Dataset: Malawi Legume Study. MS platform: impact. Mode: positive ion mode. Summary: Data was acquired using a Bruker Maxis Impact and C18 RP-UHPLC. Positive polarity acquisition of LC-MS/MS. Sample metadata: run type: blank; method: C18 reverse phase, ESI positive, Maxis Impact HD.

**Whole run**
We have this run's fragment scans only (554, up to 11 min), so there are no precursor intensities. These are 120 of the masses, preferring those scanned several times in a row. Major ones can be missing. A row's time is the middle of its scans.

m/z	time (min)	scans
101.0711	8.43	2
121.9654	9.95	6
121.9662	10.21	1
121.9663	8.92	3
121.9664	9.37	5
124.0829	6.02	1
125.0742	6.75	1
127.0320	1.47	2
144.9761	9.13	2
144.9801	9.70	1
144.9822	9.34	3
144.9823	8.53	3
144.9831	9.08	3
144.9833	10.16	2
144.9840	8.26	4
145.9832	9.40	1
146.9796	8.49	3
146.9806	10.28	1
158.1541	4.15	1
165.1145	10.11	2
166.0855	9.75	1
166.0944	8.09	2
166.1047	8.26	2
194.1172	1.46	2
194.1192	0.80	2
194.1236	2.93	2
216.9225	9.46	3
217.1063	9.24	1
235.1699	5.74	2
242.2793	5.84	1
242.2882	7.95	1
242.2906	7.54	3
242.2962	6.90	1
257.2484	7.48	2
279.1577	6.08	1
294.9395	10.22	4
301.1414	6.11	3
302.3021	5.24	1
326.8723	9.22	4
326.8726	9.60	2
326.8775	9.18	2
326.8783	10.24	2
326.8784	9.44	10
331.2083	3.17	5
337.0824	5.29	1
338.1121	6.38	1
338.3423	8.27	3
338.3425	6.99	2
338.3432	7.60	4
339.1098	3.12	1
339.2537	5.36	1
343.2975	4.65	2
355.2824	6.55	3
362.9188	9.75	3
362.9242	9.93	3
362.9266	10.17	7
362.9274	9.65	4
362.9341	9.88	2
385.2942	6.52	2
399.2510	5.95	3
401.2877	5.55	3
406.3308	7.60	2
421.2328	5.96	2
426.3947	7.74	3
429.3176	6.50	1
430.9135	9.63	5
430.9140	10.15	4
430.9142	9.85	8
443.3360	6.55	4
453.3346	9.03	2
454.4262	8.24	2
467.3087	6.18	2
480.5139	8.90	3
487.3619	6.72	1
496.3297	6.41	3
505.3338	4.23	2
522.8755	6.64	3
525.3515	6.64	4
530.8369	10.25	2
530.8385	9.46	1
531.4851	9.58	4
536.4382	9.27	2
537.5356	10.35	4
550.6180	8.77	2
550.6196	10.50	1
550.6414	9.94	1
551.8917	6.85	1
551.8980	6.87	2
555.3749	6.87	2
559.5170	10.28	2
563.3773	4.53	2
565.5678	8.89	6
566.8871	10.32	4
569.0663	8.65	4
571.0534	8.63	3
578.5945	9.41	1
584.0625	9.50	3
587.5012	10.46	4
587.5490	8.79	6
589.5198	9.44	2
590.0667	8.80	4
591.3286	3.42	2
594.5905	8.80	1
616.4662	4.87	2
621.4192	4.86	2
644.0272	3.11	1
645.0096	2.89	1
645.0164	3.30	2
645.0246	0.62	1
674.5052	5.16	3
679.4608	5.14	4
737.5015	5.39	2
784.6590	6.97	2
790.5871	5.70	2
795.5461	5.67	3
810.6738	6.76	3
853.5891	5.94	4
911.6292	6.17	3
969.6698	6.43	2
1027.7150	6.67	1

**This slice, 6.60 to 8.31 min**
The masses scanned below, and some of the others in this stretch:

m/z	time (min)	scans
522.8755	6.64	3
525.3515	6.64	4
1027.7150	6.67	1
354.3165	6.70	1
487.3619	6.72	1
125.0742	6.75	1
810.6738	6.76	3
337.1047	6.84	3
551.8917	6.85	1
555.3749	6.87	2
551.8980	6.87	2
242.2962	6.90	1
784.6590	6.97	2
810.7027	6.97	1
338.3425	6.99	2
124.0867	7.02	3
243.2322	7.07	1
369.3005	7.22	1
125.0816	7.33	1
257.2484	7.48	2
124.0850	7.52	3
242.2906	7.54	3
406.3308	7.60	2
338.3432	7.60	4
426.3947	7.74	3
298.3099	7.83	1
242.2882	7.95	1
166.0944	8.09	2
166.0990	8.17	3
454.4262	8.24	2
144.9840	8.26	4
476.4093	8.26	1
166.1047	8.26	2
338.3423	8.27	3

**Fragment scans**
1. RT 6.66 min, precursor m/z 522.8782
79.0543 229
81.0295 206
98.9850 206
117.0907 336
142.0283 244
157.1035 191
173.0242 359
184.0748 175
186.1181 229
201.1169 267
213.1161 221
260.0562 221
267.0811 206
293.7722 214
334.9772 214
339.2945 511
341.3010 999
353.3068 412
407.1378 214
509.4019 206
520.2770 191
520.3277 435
By mass alone: 79.0543 C6H7+. Formula: undetermined. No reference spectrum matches.

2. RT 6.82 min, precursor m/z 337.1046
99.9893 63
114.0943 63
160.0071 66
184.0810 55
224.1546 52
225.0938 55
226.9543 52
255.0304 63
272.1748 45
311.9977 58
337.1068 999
Best ion formula, uncertain: C18H18NaO5+. A better scan would help confirm this.

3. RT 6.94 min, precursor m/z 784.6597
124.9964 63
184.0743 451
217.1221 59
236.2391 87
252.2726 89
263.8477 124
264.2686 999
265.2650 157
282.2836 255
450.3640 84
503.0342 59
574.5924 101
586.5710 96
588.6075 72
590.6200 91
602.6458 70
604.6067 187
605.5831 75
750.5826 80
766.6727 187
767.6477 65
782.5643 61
Formula: undetermined. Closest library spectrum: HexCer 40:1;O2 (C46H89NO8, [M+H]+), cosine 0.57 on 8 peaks; too weak to name it.

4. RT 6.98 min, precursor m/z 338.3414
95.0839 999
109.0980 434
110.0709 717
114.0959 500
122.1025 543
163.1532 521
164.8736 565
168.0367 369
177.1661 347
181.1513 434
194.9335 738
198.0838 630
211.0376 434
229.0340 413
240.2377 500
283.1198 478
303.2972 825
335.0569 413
Best ion formula, uncertain: C22H44NO+. A better scan would help confirm this.

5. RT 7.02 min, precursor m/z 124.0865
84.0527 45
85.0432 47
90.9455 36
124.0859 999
Best ion formula, uncertain: C6H10N3+.

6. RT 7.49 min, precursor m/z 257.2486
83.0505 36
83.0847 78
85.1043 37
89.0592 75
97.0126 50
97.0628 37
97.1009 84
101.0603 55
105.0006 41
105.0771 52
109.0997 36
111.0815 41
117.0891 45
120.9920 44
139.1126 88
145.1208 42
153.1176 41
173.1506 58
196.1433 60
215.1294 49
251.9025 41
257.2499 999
Ion C16H33O2+, likely [M+H]+ of C16H32O2; structure open.

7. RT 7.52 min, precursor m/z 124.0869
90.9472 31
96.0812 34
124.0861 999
Composition C6H10N3+; not identified further. A better scan would help confirm this.

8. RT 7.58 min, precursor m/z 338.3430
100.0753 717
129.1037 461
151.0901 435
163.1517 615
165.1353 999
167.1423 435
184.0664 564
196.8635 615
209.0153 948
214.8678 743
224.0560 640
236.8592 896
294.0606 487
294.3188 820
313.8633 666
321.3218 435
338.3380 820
Best ion formula, uncertain: C22H44NO+. A better scan would help confirm this.

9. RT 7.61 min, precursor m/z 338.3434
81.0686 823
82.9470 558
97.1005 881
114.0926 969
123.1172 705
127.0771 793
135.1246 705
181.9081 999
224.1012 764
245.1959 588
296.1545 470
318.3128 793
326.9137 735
Composition C22H44NO+; not identified further. A better scan would help confirm this.

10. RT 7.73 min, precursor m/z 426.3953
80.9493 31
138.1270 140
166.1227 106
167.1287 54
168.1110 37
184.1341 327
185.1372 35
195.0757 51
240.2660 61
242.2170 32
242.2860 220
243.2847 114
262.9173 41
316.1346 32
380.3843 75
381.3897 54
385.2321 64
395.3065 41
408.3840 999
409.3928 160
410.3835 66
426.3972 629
Composition C26H52NO3+; not identified further. A better scan would help confirm this.
Peak formulas, by exact mass: 426.3972 C26H52NO3+ precursor; 408.3840 C26H50NO2+ (loss of H2O); 242.2860 C16H36N+; 184.1341 C10H18NO2+; 166.1227 C10H16NO+; 138.1270 C9H16N+

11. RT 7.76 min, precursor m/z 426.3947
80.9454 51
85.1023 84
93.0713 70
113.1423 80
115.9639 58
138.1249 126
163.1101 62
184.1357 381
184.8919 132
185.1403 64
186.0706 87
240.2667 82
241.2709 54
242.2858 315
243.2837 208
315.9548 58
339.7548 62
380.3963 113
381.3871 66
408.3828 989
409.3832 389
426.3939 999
Composition C26H52NO3+; not identified further. A better scan would help confirm this.

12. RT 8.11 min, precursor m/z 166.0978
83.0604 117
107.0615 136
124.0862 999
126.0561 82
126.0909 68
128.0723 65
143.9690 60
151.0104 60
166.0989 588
Ion C8H12N3O+, likely [M+H]+ of C8H11N3O; structure open.
Peak formulas, by exact mass: 166.0989 C8H12N3O+ precursor; 124.0862 C6H10N3+ (loss of C2H2O); 107.0615 C6H7N2+ (loss of C2H5NO); 83.0604 C4H7N2+ (loss of C4H5NO)
Chance of each structure for C8H11N3O [M+H]+: 0.07 CC(=O)Nc1ccc(C)c(N)n1 (in silico); 0.04 CC(=O)Nc1nc(N)ccc1C (in silico); 0.04 CC(=O)Nc1cc(C)cc(N)n1 (in silico); 0.85 other

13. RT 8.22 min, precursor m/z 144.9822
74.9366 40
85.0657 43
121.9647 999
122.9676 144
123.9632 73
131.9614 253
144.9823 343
Likely inorganic or metal-containing ion.

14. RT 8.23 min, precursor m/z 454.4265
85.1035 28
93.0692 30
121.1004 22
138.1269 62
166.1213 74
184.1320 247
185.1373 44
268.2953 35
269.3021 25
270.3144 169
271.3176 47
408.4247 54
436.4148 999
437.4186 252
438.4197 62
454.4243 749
Ion C28H56NO3+, likely [M+H]+ of C28H55NO3; structure open. A better scan would help confirm this.
Peak formulas, by exact mass: 454.4243 C28H56NO3+ precursor; 436.4148 C28H54NO2+ (loss of H2O); 270.3144 C18H40N+; 184.1320 C10H18NO2+; 138.1269 C9H16N+
Chance of each structure for C28H55NO3 [M+H]+: 0.13 10-(octadecylamino)-10-oxodecanoic acid, CCCCCCCCCCCCCCCCCCNC(=O)CCCCCCCCC(=O)O; 0.03 4-(didodecylamino)-4-oxobutanoic acid, CCCCCCCCCCCCN(CCCCCCCCCCCC)C(=O)CCC(=O)O; 0.84 other

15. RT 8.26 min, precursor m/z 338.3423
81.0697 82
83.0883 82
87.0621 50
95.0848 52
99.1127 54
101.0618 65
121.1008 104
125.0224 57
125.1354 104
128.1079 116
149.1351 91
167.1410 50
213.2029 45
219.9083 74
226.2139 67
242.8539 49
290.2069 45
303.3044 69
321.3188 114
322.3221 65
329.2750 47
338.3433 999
Losses from the precursor: H2O + NH3 to 303.3044. By mass alone: 128.1079 C7H14NO+, 121.1008 C9H13+, 81.0697 C6H9+. Formula: undetermined. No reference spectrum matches.

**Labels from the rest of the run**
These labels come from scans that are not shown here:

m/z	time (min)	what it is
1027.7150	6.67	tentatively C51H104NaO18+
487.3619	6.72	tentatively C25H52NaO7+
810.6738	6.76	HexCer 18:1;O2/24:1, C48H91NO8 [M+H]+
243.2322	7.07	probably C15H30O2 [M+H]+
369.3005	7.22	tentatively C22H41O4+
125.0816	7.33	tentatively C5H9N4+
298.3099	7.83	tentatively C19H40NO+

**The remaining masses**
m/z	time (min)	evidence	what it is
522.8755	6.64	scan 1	unknown
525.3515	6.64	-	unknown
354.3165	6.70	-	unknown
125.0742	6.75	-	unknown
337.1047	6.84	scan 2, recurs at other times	tentatively C18H18NaO5+ (perhaps background, or a peak's tail)
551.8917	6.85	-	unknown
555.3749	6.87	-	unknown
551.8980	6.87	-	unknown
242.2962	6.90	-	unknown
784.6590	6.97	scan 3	unknown
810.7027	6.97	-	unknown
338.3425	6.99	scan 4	tentatively C22H44NO+
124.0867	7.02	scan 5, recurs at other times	tentatively C6H10N3+ (perhaps background, or a peak's tail)
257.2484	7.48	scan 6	probably C16H32O2 [M+H]+
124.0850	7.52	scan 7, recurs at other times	probably C6H10N3+ (perhaps background, or a peak's tail)
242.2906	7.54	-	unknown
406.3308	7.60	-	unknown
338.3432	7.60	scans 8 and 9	tentatively C22H44NO+
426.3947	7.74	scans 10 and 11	probably C26H52NO3+
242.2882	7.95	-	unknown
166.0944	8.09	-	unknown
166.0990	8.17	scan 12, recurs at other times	probably C8H11N3O [M+H]+ (perhaps background, or a peak's tail)
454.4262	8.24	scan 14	probably C28H55NO3 [M+H]+
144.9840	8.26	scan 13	probably an inorganic or metal-containing ion
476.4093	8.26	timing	probably [M+Na]+ of the molecule that gives 454.4262 (C28H55NO3)
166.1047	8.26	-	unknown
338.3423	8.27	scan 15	unknown

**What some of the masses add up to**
- At 8.24 min, 2 masses probably come from one molecule, C28H55NO3: 454.4262 [M+H]+ and 476.4093 [M+Na]+.